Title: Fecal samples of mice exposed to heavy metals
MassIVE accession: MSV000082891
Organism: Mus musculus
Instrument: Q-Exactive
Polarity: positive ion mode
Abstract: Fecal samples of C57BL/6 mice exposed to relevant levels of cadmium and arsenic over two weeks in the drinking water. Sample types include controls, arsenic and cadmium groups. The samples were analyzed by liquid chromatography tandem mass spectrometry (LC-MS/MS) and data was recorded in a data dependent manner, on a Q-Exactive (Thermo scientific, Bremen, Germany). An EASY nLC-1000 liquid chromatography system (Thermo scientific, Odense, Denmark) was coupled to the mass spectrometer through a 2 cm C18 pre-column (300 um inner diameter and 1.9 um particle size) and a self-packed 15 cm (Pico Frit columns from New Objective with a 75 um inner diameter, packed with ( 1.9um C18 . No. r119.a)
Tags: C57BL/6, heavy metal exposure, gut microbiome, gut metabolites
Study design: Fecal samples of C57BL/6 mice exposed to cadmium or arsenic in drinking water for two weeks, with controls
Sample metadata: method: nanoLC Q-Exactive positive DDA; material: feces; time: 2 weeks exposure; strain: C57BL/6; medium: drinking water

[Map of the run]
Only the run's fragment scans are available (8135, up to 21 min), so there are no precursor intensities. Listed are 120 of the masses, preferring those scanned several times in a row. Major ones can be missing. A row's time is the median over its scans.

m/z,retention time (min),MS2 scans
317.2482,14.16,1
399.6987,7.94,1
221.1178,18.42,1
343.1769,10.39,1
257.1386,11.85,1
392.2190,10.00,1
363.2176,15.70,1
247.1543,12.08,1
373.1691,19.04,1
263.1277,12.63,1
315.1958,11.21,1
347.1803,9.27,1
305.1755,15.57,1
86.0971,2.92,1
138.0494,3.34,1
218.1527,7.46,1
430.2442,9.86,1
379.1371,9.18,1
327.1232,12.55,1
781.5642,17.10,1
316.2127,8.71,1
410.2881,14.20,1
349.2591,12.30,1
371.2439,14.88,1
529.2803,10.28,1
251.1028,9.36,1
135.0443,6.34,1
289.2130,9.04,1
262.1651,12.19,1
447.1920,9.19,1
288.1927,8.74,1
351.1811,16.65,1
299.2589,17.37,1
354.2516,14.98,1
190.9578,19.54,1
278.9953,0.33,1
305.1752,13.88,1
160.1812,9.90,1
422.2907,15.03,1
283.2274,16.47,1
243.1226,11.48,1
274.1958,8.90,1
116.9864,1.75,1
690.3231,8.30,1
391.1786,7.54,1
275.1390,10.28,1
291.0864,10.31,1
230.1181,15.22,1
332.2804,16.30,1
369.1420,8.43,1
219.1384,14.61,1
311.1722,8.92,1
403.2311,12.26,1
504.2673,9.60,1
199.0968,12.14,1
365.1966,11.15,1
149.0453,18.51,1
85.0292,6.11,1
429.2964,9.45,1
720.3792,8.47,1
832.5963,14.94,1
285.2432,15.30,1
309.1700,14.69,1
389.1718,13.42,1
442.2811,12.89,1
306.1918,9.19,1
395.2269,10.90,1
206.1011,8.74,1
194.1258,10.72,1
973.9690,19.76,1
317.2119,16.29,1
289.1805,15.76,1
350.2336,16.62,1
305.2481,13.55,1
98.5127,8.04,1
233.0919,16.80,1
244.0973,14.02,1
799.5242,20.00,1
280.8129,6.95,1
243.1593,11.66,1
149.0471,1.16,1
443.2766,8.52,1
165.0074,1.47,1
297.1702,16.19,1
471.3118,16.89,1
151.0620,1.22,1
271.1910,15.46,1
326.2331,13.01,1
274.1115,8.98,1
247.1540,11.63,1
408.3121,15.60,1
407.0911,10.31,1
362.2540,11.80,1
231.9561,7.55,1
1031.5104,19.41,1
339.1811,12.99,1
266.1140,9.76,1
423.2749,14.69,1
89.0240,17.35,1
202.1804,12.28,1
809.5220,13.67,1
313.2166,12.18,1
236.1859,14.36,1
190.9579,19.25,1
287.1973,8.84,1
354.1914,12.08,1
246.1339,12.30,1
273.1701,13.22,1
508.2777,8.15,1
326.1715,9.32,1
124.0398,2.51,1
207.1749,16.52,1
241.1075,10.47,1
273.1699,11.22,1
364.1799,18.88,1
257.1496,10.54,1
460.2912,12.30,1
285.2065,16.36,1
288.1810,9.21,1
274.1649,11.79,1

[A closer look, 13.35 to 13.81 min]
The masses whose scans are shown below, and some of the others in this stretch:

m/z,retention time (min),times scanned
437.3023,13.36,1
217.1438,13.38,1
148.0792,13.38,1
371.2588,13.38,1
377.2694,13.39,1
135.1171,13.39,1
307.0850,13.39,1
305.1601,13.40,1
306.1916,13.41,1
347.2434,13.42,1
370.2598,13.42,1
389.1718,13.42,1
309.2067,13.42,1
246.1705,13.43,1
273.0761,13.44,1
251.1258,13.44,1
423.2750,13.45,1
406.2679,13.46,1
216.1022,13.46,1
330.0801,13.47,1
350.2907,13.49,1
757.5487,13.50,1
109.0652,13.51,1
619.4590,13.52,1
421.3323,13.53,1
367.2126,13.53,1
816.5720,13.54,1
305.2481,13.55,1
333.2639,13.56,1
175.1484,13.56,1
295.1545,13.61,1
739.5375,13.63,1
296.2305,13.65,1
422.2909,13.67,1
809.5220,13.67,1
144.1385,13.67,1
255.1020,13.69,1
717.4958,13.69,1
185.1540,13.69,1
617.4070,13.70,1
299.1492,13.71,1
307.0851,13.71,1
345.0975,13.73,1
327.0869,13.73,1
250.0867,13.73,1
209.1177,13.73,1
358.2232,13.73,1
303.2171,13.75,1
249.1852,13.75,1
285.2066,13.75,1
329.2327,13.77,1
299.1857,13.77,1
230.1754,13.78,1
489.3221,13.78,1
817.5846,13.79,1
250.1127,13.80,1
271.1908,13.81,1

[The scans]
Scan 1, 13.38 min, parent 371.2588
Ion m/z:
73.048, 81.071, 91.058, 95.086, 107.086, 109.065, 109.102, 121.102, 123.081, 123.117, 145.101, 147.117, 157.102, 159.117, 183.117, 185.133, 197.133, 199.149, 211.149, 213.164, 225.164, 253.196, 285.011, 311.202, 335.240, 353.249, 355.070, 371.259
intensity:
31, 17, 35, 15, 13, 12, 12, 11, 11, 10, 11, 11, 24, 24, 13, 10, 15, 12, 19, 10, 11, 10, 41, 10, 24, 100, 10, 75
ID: C24H35O3+; most likely C24H38O5 as [M+H-2H2O]+. No structure assigned. Estimated probability 0.75. Class: Steroids and steroid derivatives.
Annotated peaks: m/z 81.071 C6H9+; m/z 95.086 C7H11+; m/z 107.086 C8H11+; m/z 109.065 C7H9O+; m/z 109.102 C8H13+; m/z 121.102 C9H13+; m/z 123.081 C8H11O+; m/z 123.117 C9H15+; m/z 145.101 C11H13+; m/z 147.117 C11H15+; m/z 157.102 C12H13+; m/z 159.117 C12H15+; m/z 183.117 C14H15+; m/z 185.133 C14H17+; m/z 197.133 C15H17+; m/z 199.149 C15H19+; m/z 211.149 C16H19+; m/z 213.164 C16H21+; m/z 225.164 C17H21+; m/z 253.196 C19H25+; m/z 311.202 C21H27O2+; m/z 335.240 C24H31O+; m/z 353.249 C24H33O2+; m/z 371.259 precursor

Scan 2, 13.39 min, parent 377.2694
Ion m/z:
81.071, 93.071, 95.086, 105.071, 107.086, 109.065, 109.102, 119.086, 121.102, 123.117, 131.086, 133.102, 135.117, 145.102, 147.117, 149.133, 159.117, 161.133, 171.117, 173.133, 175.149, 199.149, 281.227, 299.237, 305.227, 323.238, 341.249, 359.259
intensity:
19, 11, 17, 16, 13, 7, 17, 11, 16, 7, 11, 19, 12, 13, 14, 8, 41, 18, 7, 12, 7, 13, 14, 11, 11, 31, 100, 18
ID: Tentatively Norcholic acid, CC(CC(=O)O)C1CCC2C3C(O)CC4CC(O)CCC4(C)C3CC(O)C12C (C23H38O5, [M+H-H2O]+). Estimated probability 0.57.
Candidates, with the chance of each: Norcholic acid, CC(CC(=O)O)C1CCC2C3C(O)CC4CC(O)CCC4(C)C3CC(O)C12C as [M+H-H2O]+, p=0.57; Noravicholic acid, CC(CC(=O)O)C1C(O)CC2C3C(O)CC4CC(O)CCC4(C)C3CCC21C as [M+H-H2O]+, p=0.06; CC(CC(=O)O)C1CCC2C3C=CC4CC(O)CCC4(C)C3CC(O)C12C as [M+H]+, p=0.05; Norhyocholic acid, CC(CC(=O)O)C1CCC2C3C(O)C(O)C4CC(O)CCC4(C)C3CCC12C as [M+H-H2O]+, p=0.03; something else, p=0.29
Annotated peaks: m/z 81.071 C6H9+; m/z 93.071 C7H9+; m/z 95.086 C7H11+; m/z 105.071 C8H9+; m/z 107.086 C8H11+; m/z 109.065 C7H9O+; m/z 109.102 C8H13+; m/z 119.086 C9H11+; m/z 121.102 C9H13+; m/z 123.117 C9H15+; m/z 131.086 C10H11+; m/z 133.102 C10H13+; m/z 135.117 C10H15+; m/z 145.102 C11H13+; m/z 147.117 C11H15+; m/z 149.133 C11H17+; m/z 159.117 C12H15+; m/z 161.133 C12H17+; m/z 171.117 C13H15+; m/z 173.133 C13H17+; m/z 175.149 C13H19+; m/z 199.149 C15H19+; m/z 281.227 C21H29+; m/z 299.237 C21H31O+; m/z 305.227 C23H29+; m/z 323.238 C23H31O+; m/z 341.249 C23H33O2+; m/z 359.259 C23H35O3+

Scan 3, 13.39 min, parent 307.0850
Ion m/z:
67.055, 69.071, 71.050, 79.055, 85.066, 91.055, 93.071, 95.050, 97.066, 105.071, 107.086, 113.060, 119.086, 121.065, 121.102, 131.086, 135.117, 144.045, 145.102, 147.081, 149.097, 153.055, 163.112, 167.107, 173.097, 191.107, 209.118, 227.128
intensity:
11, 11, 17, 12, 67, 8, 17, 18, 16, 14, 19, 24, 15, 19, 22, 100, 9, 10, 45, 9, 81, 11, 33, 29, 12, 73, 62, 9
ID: Tentative composition C12H19O7S+. Estimated probability 0.55.
Candidates for C12H18O7S [M+H]+, with the chance of each: Sulfo jasmonate, O=C(O)CC1CCC(=O)C1CC=CCCOS(=O)(=O)O, p=0.24; CC(C=CCC1C(=O)CCC1CC(=O)O)OS(=O)(=O)O, p=0.06; something else, p=0.70
Annotated peaks: m/z 67.055 C5H7+; m/z 69.071 C5H9+; m/z 71.050 C4H7O+; m/z 79.055 C6H7+; m/z 85.066 C5H9O+; m/z 91.055 C7H7+; m/z 93.071 C7H9+; m/z 95.050 C6H7O+; m/z 97.066 C6H9O+; m/z 105.071 C8H9+; m/z 107.086 C8H11+; m/z 113.060 C6H9O2+; m/z 119.086 C9H11+; m/z 121.065 C8H9O+; m/z 121.102 C9H13+; m/z 131.086 C10H11+; m/z 135.117 C10H15+; m/z 145.102 C11H13+; m/z 147.081 C10H11O+; m/z 149.097 C10H13O+; m/z 153.055 C8H9O3+; m/z 163.112 C11H15O+; m/z 167.107 C10H15O2+; m/z 209.118 C12H17O3+; m/z 227.128 C12H19O4+

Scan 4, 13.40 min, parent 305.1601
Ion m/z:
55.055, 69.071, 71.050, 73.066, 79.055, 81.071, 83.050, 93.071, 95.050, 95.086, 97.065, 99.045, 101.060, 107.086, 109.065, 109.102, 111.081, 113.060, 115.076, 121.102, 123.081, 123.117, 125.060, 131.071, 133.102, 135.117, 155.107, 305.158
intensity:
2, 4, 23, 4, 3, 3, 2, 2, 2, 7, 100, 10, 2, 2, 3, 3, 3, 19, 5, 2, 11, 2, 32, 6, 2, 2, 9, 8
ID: Tentative composition C14H25O7+. Estimated probability 0.63.
Annotated peaks: m/z 71.050 C4H7O+; m/z 73.066 C4H9O+; m/z 95.086 C7H11+; m/z 97.065 C6H9O+; m/z 99.045 C5H7O2+; m/z 113.060 C6H9O2+; m/z 115.076 C6H11O2+; m/z 123.081 C8H11O+; m/z 125.060 C7H9O2+; m/z 131.071 C6H11O3+; m/z 155.107 C9H15O2+; m/z 305.158 precursor

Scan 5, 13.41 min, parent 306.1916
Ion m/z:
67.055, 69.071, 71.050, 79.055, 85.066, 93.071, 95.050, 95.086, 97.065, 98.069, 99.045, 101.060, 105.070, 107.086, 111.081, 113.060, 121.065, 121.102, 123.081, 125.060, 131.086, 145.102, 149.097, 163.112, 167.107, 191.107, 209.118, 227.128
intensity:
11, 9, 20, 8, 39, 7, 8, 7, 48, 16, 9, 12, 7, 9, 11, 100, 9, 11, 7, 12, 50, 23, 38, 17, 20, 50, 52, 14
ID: C14H28NO6+; most likely C14H24O6 as [M+NH4]+. No structure assigned. Estimated probability 0.85.
Annotated peaks: m/z 67.055 C5H7+; m/z 69.071 C5H9+; m/z 71.050 C4H7O+; m/z 79.055 C6H7+; m/z 85.066 C5H9O+; m/z 93.071 C7H9+; m/z 95.050 C6H7O+; m/z 95.086 C7H11+; m/z 97.065 C6H9O+; m/z 99.045 C5H7O2+; m/z 101.060 C5H9O2+; m/z 105.070 C8H9+; m/z 107.086 C8H11+; m/z 111.081 C7H11O+; m/z 113.060 C6H9O2+; m/z 121.065 C8H9O+; m/z 121.102 C9H13+; m/z 123.081 C8H11O+; m/z 125.060 C7H9O2+; m/z 131.086 C10H11+; m/z 145.102 C11H13+; m/z 149.097 C10H13O+; m/z 163.112 C11H15O+; m/z 167.107 C10H15O2+; m/z 191.107 C12H15O2+; m/z 209.118 C12H17O3+; m/z 227.128 C12H19O4+

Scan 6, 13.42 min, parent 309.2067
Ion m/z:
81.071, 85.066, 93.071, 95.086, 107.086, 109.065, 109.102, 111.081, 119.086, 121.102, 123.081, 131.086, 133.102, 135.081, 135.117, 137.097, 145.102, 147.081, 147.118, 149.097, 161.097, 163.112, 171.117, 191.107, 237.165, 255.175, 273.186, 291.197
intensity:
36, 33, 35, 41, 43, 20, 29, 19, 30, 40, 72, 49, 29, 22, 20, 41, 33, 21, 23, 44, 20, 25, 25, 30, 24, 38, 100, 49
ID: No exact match. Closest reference: Dihydroartemisinin, CC1CCC2C(C)C(O)OC3OC4(C)CCC1C32OO4 ([M+H-H2O]+ 267.1591), shifted by +42.0470 (+C3H6). That gives C18H29O4+. The link is tentative.
Annotated peaks: m/z 81.071 C6H9+; m/z 85.066 C5H9O+; m/z 93.071 C7H9+; m/z 95.086 C7H11+; m/z 107.086 C8H11+; m/z 109.065 C7H9O+; m/z 109.102 C8H13+; m/z 119.086 C9H11+; m/z 121.102 C9H13+; m/z 123.081 C8H11O+; m/z 131.086 C10H11+; m/z 133.102 C10H13+; m/z 135.081 C9H11O+; m/z 135.117 C10H15+; m/z 137.097 C9H13O+; m/z 145.102 C11H13+; m/z 147.081 C10H11O+; m/z 147.118 C11H15+; m/z 149.097 C10H13O+; m/z 161.097 C11H13O+; m/z 163.112 C11H15O+; m/z 191.107 C12H15O2+; m/z 255.175 C18H23O+; m/z 273.186 C18H25O2+; m/z 291.197 C18H27O3+

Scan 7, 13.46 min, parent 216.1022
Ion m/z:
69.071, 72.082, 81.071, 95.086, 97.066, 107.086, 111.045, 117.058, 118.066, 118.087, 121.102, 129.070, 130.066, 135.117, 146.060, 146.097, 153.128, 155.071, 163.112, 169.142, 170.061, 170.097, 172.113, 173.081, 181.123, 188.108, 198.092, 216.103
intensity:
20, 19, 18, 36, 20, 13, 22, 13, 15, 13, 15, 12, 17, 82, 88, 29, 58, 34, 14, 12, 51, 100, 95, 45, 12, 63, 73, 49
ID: C13H14NO2+; most likely C13H13NO2 as [M+H]+. No structure assigned. Estimated probability 0.84.
Annotated peaks: m/z 69.071 C5H9+; m/z 81.071 C6H9+; m/z 95.086 C7H11+; m/z 97.066 C6H9O+; m/z 107.086 C8H11+; m/z 111.045 C6H7O2+; m/z 117.058 C8H7N+•; m/z 118.066 C8H8N+; m/z 129.070 C10H9+; m/z 130.066 C9H8N+; m/z 146.060 C9H8NO+; m/z 146.097 C10H12N+; m/z 170.061 C11H8NO+; m/z 170.097 C12H12N+; m/z 172.113 C12H14N+; m/z 188.108 C12H14NO+; m/z 198.092 C13H12NO+; m/z 216.103 precursor

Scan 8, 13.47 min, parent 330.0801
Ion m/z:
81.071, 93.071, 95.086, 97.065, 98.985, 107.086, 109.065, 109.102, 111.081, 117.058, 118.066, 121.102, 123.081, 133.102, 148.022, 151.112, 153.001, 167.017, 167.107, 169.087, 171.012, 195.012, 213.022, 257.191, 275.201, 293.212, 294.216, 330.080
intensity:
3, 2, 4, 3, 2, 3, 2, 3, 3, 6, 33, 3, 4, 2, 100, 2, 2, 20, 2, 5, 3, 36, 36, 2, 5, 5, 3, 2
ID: C17H16NO4S+; most likely C17H15NO4S as [M+H]+. No structure assigned. Estimated probability 0.99.
Annotated peaks: m/z 118.066 C8H8N+; m/z 148.022 C8H6NS+; m/z 167.017 C8H7O2S+; m/z 195.012 C9H7O3S+; m/z 213.022 C9H9O4S+; m/z 330.080 precursor

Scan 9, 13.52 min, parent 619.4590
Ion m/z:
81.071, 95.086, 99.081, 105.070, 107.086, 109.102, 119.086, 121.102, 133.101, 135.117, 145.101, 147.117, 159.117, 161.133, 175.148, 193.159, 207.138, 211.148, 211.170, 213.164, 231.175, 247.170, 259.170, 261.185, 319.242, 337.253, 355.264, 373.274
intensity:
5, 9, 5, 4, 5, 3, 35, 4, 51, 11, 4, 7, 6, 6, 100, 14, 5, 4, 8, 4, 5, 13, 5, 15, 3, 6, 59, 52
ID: Tentative composition C37H63O7+. Estimated probability 0.57.
Annotated peaks: m/z 81.071 C6H9+; m/z 95.086 C7H11+; m/z 99.081 C6H11O+; m/z 107.086 C8H11+; m/z 119.086 C9H11+; m/z 121.102 C9H13+; m/z 133.101 C10H13+; m/z 135.117 C10H15+; m/z 147.117 C11H15+; m/z 159.117 C12H15+; m/z 161.133 C12H17+; m/z 175.148 C13H19+; m/z 193.159 C13H21O+; m/z 207.138 C13H19O2+; m/z 211.148 C16H19+; m/z 211.170 C13H23O2+; m/z 231.175 C16H23O+; m/z 247.170 C16H23O2+; m/z 259.170 C17H23O2+; m/z 261.185 C17H25O2+; m/z 337.253 C24H33O+; m/z 355.264 C24H35O2+; m/z 373.274 C24H37O3+

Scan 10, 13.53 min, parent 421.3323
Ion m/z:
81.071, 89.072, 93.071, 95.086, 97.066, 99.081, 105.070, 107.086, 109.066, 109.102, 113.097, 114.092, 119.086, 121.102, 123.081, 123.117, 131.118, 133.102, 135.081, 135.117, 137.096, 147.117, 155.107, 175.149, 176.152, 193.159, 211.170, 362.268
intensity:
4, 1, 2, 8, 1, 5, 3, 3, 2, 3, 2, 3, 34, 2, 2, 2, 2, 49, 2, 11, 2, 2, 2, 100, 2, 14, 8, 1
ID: Composition C26H45O4+; not identified further. Estimated probability 1.00.
Annotated peaks: m/z 81.071 C6H9+; m/z 95.086 C7H11+; m/z 99.081 C6H11O+; m/z 119.086 C9H11+; m/z 133.102 C10H13+; m/z 135.117 C10H15+; m/z 175.149 C13H19+; m/z 193.159 C13H21O+; m/z 211.170 C13H23O2+

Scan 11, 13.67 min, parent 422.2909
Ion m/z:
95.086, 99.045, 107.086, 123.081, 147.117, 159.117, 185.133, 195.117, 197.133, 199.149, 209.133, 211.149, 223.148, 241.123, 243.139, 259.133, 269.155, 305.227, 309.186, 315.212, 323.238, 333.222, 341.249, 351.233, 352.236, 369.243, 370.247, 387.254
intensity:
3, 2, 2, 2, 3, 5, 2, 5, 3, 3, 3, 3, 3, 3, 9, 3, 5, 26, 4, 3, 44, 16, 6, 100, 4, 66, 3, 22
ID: [M+NH4]+ of C24H36O5; a weak lead is 3a-7,12-diketo-cholanic-acid, CC(CCC(=O)O)C1CCC2C3C(=O)CC4CC(O)CCC4(C)C3CC(=O)C12C or something close to it. Estimated probability 0.69. Class: Steroids and steroid derivatives.
Candidates for C24H36O5 [M+NH4]+, with the chance of each: 3a-7,12-diketo-cholanic-acid, CC(CCC(=O)O)C1CCC2C3C(=O)CC4CC(O)CCC4(C)C3CC(=O)C12C, p=0.32; something else, p=0.68
Annotated peaks: m/z 159.117 C12H15+; m/z 195.117 C15H15+; m/z 305.227 C23H29+; m/z 309.186 C21H25O2+; m/z 323.238 C23H31O+; m/z 333.222 C24H29O+; m/z 341.249 C23H33O2+; m/z 351.233 C24H31O2+; m/z 369.243 C24H33O3+; m/z 387.254 C24H35O4+

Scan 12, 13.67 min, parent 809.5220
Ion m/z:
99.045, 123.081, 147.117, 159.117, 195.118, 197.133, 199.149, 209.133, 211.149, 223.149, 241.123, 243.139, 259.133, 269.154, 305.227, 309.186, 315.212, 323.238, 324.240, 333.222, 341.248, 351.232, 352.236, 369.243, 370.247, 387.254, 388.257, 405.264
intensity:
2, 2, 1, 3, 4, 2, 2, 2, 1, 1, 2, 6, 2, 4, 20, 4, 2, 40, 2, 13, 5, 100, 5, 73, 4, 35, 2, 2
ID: Appears at about the same time as scan 11, and the two masses fit one molecule, C24H36O5, as [M+NH4]+ there and [2M+H]+ here. So this ion is probably C48H73O10+.
Annotated peaks: m/z 243.139 C16H19O2+; m/z 269.154 C18H21O2+; m/z 305.227 C23H29+; m/z 323.238 C23H31O+; m/z 333.222 C24H29O+; m/z 341.248 C23H33O2+; m/z 351.232 C24H31O2+; m/z 369.243 C24H33O3+; m/z 387.254 C24H35O4+

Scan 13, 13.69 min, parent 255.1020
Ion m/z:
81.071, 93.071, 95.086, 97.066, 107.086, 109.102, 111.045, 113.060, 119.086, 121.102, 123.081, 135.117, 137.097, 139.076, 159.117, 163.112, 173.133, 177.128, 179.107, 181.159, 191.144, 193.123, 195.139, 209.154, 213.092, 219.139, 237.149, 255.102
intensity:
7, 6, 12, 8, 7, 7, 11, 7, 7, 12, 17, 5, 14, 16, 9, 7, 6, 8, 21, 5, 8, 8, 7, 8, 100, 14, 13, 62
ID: Composition C16H15O3+; not identified further. Estimated probability 0.95.
Annotated peaks: m/z 81.071 C6H9+; m/z 93.071 C7H9+; m/z 97.066 C6H9O+; m/z 107.086 C8H11+; m/z 111.045 C6H7O2+; m/z 113.060 C6H9O2+; m/z 119.086 C9H11+; m/z 123.081 C8H11O+; m/z 139.076 C8H11O2+; m/z 213.092 C14H13O2+; m/z 255.102 precursor

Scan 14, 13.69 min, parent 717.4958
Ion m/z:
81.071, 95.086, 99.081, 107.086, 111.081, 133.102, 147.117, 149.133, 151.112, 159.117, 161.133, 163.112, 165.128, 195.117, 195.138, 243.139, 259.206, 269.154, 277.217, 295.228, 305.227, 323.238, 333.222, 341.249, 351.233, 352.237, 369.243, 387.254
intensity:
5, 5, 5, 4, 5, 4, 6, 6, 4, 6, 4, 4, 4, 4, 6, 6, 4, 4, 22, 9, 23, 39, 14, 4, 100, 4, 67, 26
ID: Tentative formulas, best first: C42H69O9+, score 0.72. If right, neutral C42H68O9, [M+H]+. Assuming C42H69O9+: fragments: 387.254 C24H35O4+, 369.243 C24H33O3+, 351.233 C24H31O2+, 341.249 C23H33O2+, 333.222 C24H29O+, 323.238 C23H31O+, 305.227 C23H29+, 295.228 C18H31O3+, 277.217 C18H29O2+, 269.154 C18H21O2+, 259.206 C18H27O+, 243.139 C16H19O2+, 195.138 C12H19O2+, 195.117 C15H15+, 165.128 C11H17O+, 163.112 C11H15O+, 161.133 C12H17+, 159.117 C12H15+, 151.112 C10H15O+, 149.133 C11H17+, 147.117 C11H15+, 111.081 C7H11O+, 99.081 C6H11O+, 95.086 C7H11+, 81.071 C6H9+.

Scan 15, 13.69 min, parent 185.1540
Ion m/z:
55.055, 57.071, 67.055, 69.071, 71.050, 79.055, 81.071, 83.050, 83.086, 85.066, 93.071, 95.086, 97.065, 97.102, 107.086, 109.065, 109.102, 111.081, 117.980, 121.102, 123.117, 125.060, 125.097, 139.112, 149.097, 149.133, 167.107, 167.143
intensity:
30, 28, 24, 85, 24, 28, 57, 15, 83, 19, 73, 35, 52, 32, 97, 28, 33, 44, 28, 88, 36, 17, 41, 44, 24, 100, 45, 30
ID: [M+H]+ of C11H20O2. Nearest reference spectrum delta-Undecalactone, CCCCCCC1CCCC(=O)O1; the fit is partial, so an isomer is as likely. Ambiguous: gamma-Undecalactone (CCCCCCCC1CCC(=O)O1) fits too. (Organoheterocyclic compounds / Lactones).
Annotated peaks: m/z 81.071 C6H9+; m/z 83.086 C6H11+; m/z 93.071 C7H9+; m/z 95.086 C7H11+; m/z 97.065 C6H9O+; m/z 107.086 C8H11+; m/z 109.102 C8H13+; m/z 111.081 C7H11O+; m/z 121.102 C9H13+; m/z 123.117 C9H15+; m/z 125.097 C8H13O+; m/z 149.133 C11H17+; m/z 167.143 C11H19O+

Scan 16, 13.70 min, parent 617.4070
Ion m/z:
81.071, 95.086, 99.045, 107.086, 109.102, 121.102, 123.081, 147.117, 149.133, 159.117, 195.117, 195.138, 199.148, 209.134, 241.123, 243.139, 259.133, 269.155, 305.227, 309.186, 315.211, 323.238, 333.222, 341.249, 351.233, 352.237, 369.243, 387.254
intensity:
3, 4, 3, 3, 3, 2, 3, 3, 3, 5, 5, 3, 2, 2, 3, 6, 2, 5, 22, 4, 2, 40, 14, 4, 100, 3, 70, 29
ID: C36H57O8+; most likely C36H56O8 as [M+H]+. No structure assigned. Estimated probability 0.89. Class: Steroids and steroid derivatives.
Candidates for C36H56O8 [M+H]+, with the chance of each: CC(CCC(=O)O)C1CCC2C3C(=O)CC4CC(OC(=O)CCCCCCCCCCC(=O)O)CCC4(C)C3CC(=O)C12C (in silico), p=0.17; something else, p=0.83
Annotated peaks: m/z 95.086 C7H11+; m/z 159.117 C12H15+; m/z 195.117 C15H15+; m/z 243.139 C16H19O2+; m/z 269.155 C18H21O2+; m/z 305.227 C23H29+; m/z 309.186 C21H25O2+; m/z 323.238 C23H31O+; m/z 333.222 C24H29O+; m/z 351.233 C24H31O2+; m/z 369.243 C24H33O3+; m/z 387.254 C24H35O4+

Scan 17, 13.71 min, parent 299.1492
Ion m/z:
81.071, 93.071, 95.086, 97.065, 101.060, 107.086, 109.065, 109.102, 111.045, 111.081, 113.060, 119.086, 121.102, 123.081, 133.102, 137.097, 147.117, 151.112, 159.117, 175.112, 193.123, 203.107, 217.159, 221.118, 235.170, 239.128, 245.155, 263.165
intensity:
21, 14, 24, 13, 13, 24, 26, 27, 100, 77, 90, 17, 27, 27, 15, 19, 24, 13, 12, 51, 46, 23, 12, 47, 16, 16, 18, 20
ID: C15H23O6+; most likely C15H22O6 as [M+H]+. No structure assigned. Estimated probability 0.75.
Annotated peaks: m/z 81.071 C6H9+; m/z 93.071 C7H9+; m/z 95.086 C7H11+; m/z 97.065 C6H9O+; m/z 101.060 C5H9O2+; m/z 107.086 C8H11+; m/z 109.065 C7H9O+; m/z 109.102 C8H13+; m/z 111.045 C6H7O2+; m/z 111.081 C7H11O+; m/z 113.060 C6H9O2+; m/z 119.086 C9H11+; m/z 121.102 C9H13+; m/z 123.081 C8H11O+; m/z 133.102 C10H13+; m/z 137.097 C9H13O+; m/z 147.117 C11H15+; m/z 151.112 C10H15O+; m/z 159.117 C12H15+; m/z 175.112 C12H15O+; m/z 193.123 C12H17O2+; m/z 203.107 C13H15O2+; m/z 221.118 C13H17O3+; m/z 239.128 C13H19O4+

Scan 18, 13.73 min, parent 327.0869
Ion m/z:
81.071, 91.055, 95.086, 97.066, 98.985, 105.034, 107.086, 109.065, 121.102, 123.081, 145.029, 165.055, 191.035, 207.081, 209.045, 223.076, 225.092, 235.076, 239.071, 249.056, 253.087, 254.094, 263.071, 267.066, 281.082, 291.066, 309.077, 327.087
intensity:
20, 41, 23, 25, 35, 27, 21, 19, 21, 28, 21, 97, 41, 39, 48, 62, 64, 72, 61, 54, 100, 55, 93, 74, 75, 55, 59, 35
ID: Composition C18H15O6+; not identified further. Estimated probability 0.99.
Annotated peaks: m/z 81.071 C6H9+; m/z 91.055 C7H7+; m/z 97.066 C6H9O+; m/z 105.034 C7H5O+; m/z 109.065 C7H9O+; m/z 145.029 C9H5O2+; m/z 165.055 C9H9O3+; m/z 191.035 C10H7O4+; m/z 207.081 C15H11O+; m/z 209.045 C10H9O5+; m/z 223.076 C15H11O2+; m/z 225.092 C15H13O2+; m/z 235.076 C16H11O2+; m/z 239.071 C15H11O3+; m/z 249.056 C16H9O3+; m/z 253.087 C16H13O3+; m/z 254.094 C16H14O3+•; m/z 263.071 C17H11O3+; m/z 267.066 C16H11O4+; m/z 281.082 C17H13O4+; m/z 291.066 C18H11O4+; m/z 309.077 C18H13O5+; m/z 327.087 precursor

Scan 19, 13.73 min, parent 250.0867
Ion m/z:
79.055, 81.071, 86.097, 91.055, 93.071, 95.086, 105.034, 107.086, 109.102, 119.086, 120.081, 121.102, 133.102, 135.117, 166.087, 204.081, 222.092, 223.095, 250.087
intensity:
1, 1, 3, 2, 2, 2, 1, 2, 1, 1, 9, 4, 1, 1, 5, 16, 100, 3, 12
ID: C16H12NO2+; most likely C16H11NO2 as [M+H]+. No structure assigned. Estimated probability 0.99.
Annotated peaks: m/z 204.081 C15H10N+; m/z 222.092 C15H12NO+; m/z 250.087 precursor

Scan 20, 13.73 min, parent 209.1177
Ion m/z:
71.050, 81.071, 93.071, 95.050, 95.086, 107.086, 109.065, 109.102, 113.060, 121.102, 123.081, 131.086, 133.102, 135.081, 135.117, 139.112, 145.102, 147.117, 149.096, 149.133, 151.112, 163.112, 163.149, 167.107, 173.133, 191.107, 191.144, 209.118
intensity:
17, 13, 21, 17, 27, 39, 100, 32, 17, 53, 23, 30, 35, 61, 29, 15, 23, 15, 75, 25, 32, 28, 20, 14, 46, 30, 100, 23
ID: Composition C12H17O3+; not identified further. Estimated probability 0.99.
Annotated peaks: m/z 71.050 C4H7O+; m/z 81.071 C6H9+; m/z 93.071 C7H9+; m/z 95.050 C6H7O+; m/z 95.086 C7H11+; m/z 107.086 C8H11+; m/z 109.065 C7H9O+; m/z 109.102 C8H13+; m/z 113.060 C6H9O2+; m/z 121.102 C9H13+; m/z 123.081 C8H11O+; m/z 131.086 C10H11+; m/z 133.102 C10H13+; m/z 135.081 C9H11O+; m/z 135.117 C10H15+; m/z 139.112 C9H15O+; m/z 145.102 C11H13+; m/z 147.117 C11H15+; m/z 149.096 C10H13O+; m/z 151.112 C10H15O+; m/z 163.112 C11H15O+; m/z 167.107 C10H15O2+; m/z 191.107 C12H15O2+; m/z 209.118 precursor

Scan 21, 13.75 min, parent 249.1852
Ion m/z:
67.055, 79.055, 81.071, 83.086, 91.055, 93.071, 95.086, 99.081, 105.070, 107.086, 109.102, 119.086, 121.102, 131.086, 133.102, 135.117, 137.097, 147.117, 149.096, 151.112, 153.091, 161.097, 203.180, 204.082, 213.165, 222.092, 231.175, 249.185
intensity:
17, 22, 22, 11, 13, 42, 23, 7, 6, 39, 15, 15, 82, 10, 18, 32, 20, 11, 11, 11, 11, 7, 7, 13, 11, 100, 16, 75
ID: Composition C16H25O2+; not identified further. Estimated probability 1.00.
Annotated peaks: m/z 67.055 C5H7+; m/z 79.055 C6H7+; m/z 81.071 C6H9+; m/z 83.086 C6H11+; m/z 91.055 C7H7+; m/z 93.071 C7H9+; m/z 95.086 C7H11+; m/z 99.081 C6H11O+; m/z 105.070 C8H9+; m/z 107.086 C8H11+; m/z 109.102 C8H13+; m/z 119.086 C9H11+; m/z 121.102 C9H13+; m/z 131.086 C10H11+; m/z 133.102 C10H13+; m/z 135.117 C10H15+; m/z 137.097 C9H13O+; m/z 147.117 C11H15+; m/z 149.096 C10H13O+; m/z 151.112 C10H15O+; m/z 153.091 C9H13O2+; m/z 161.097 C11H13O+; m/z 203.180 C15H23+; m/z 213.165 C16H21+; m/z 231.175 C16H23O+; m/z 249.185 precursor

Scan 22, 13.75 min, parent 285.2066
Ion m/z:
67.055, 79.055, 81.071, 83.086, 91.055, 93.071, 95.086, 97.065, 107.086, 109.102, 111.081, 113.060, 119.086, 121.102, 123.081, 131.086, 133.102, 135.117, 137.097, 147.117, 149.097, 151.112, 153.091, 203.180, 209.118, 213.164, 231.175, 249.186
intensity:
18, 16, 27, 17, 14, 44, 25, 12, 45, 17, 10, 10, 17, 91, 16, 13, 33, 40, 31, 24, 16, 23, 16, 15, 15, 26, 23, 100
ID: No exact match. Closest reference: 8-hydroxy-8-(3-octyloxiran-2-yl)octanoic acid, CCCCCCCCC1OC1C(O)CCCCCCC(=O)O ([M+H]+ 315.2530), shifted by -30.0470 (-C2H6). Likely C16H28O4, observed as [M+H]+. The link is tentative.
Annotated peaks: m/z 67.055 C5H7+; m/z 79.055 C6H7+; m/z 81.071 C6H9+; m/z 83.086 C6H11+; m/z 91.055 C7H7+; m/z 93.071 C7H9+; m/z 95.086 C7H11+; m/z 97.065 C6H9O+; m/z 107.086 C8H11+; m/z 109.102 C8H13+; m/z 111.081 C7H11O+; m/z 119.086 C9H11+; m/z 121.102 C9H13+; m/z 123.081 C8H11O+; m/z 131.086 C10H11+; m/z 135.117 C10H15+; m/z 137.097 C9H13O+; m/z 147.117 C11H15+; m/z 149.097 C10H13O+; m/z 151.112 C10H15O+; m/z 153.091 C9H13O2+; m/z 203.180 C15H23+; m/z 213.164 C16H21+; m/z 231.175 C16H23O+; m/z 249.186 C16H25O2+

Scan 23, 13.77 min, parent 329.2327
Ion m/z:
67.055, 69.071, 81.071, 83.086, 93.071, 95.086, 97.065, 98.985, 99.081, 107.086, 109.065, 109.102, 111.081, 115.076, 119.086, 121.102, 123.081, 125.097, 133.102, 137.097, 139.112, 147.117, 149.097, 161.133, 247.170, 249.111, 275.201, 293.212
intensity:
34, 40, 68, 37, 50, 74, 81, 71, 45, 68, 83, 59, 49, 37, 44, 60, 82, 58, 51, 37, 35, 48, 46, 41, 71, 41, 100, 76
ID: Tentative composition C18H33O5+. Estimated probability 0.81.
Annotated peaks: m/z 67.055 C5H7+; m/z 69.071 C5H9+; m/z 81.071 C6H9+; m/z 83.086 C6H11+; m/z 93.071 C7H9+; m/z 95.086 C7H11+; m/z 97.065 C6H9O+; m/z 99.081 C6H11O+; m/z 107.086 C8H11+; m/z 109.065 C7H9O+; m/z 109.102 C8H13+; m/z 111.081 C7H11O+; m/z 115.076 C6H11O2+; m/z 119.086 C9H11+; m/z 121.102 C9H13+; m/z 123.081 C8H11O+; m/z 125.097 C8H13O+; m/z 133.102 C10H13+; m/z 137.097 C9H13O+; m/z 139.112 C9H15O+; m/z 147.117 C11H15+; m/z 149.097 C10H13O+; m/z 161.133 C12H17+; m/z 247.170 C16H23O2+; m/z 275.201 C18H27O2+; m/z 293.212 C18H29O3+

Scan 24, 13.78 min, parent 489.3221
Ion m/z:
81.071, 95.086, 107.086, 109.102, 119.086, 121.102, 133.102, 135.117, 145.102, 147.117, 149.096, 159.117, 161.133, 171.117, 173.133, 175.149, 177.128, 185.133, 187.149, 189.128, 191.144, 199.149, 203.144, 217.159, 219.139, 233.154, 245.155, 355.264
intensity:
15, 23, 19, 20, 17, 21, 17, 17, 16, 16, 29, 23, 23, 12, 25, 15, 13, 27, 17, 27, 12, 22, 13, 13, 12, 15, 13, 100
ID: Tentative composition C29H45O6+. Estimated probability 0.81.
Candidates for C29H44O6 [M+H]+, with the chance of each: CC1(C)CCC2(C(=O)O)CCC3=C(CCC4C3(C)CCC3C4(C)CC(O)C(O)C3(C)C(=O)O)C2C1, p=0.11; something else, p=0.89
Annotated peaks: m/z 81.071 C6H9+; m/z 95.086 C7H11+; m/z 107.086 C8H11+; m/z 109.102 C8H13+; m/z 119.086 C9H11+; m/z 121.102 C9H13+; m/z 133.102 C10H13+; m/z 135.117 C10H15+; m/z 145.102 C11H13+; m/z 147.117 C11H15+; m/z 149.096 C10H13O+; m/z 159.117 C12H15+; m/z 161.133 C12H17+; m/z 171.117 C13H15+; m/z 173.133 C13H17+; m/z 175.149 C13H19+; m/z 177.128 C12H17O+; m/z 185.133 C14H17+; m/z 187.149 C14H19+; m/z 189.128 C13H17O+; m/z 191.144 C13H19O+; m/z 199.149 C15H19+; m/z 203.144 C14H19O+; m/z 217.159 C15H21O+; m/z 219.139 C14H19O2+; m/z 233.154 C15H21O2+; m/z 245.155 C16H21O2+; m/z 355.264 C24H35O2+

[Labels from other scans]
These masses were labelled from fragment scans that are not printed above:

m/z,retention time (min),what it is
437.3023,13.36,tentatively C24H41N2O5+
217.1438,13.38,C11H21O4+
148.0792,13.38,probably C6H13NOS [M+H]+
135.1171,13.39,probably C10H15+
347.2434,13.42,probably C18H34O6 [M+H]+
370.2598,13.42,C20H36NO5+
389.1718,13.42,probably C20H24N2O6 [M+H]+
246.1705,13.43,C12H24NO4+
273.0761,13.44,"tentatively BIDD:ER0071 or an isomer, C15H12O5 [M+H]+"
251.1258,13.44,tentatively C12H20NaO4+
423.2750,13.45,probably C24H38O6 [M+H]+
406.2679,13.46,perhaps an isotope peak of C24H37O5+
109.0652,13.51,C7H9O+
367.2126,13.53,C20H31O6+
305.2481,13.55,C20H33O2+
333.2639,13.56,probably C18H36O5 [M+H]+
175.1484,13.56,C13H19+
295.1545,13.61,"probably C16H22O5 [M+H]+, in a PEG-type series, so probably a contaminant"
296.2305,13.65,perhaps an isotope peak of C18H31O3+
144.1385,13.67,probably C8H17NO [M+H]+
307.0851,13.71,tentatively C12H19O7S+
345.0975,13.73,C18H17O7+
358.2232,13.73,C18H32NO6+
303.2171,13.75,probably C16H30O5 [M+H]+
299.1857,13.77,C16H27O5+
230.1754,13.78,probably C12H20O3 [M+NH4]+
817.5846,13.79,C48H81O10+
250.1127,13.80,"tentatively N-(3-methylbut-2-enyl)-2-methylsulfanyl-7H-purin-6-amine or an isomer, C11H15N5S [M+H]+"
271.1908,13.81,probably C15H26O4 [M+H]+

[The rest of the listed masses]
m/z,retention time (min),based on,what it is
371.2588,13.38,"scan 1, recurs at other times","probably C24H38O5 [M+H-2H2O]+ (perhaps background, or a peak's tail)"
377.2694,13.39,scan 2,"tentatively Norcholic acid, C23H38O5 [M+H-H2O]+"
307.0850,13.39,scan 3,tentatively C12H19O7S+
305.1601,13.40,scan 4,tentatively C14H25O7+
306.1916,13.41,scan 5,probably C14H24O6 [M+NH4]+
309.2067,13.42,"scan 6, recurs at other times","C18H29O4+ (perhaps background, or a peak's tail)"
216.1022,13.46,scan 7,probably C13H13NO2 [M+H]+
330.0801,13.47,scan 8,probably C17H15NO4S [M+H]+
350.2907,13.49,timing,probably [M+NH4]+ of the molecule that gives 333.2639 (C18H36O5)
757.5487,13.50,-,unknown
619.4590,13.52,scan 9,tentatively C37H63O7+
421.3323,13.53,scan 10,C26H45O4+
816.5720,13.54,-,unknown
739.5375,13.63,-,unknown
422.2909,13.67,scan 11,"tentatively 3a-7,12-diketo-cholanic-acid or an isomer, C24H36O5 [M+NH4]+"
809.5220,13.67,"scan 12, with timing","probably [2M+H]+ of the molecule that gives 422.2909 (tentatively 3a-7,12-diketo-cholanic-acid or an isomer)"
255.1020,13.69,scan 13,C16H15O3+
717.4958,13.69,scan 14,unknown
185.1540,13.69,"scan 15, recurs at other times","tentatively delta-Undecalactone or an isomer, C11H20O2 [M+H]+ (perhaps background, or a peak's tail)"
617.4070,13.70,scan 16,probably C36H56O8 [M+H]+
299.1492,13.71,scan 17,probably C15H22O6 [M+H]+
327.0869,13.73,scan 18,C18H15O6+
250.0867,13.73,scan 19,probably C16H11NO2 [M+H]+
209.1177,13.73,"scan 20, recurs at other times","C12H17O3+ (perhaps background, or a peak's tail)"
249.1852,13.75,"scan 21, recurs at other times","C16H25O2+ (perhaps background, or a peak's tail)"
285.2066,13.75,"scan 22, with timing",probably [M+H-H2O]+ of the molecule that gives 303.2171 (C16H30O5)
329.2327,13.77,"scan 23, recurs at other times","tentatively C18H33O5+ (perhaps background, or a peak's tail)"
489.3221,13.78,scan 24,tentatively C29H45O6+

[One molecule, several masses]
- At 13.56 min, 2 masses probably come from one molecule, C18H36O5: 333.2639 [M+H]+ and 350.2907 [M+NH4]+.
- At 13.67 min, 2 masses probably come from one molecule, tentatively 3a-7,12-diketo-cholanic-acid or an isomer (C24H36O5): 422.2909 [M+NH4]+ and 809.5220 [2M+H]+.
- At 13.75 min, 2 masses probably come from one molecule, C16H30O5: 303.2171 [M+H]+ and 285.2066 [M+H-H2O]+.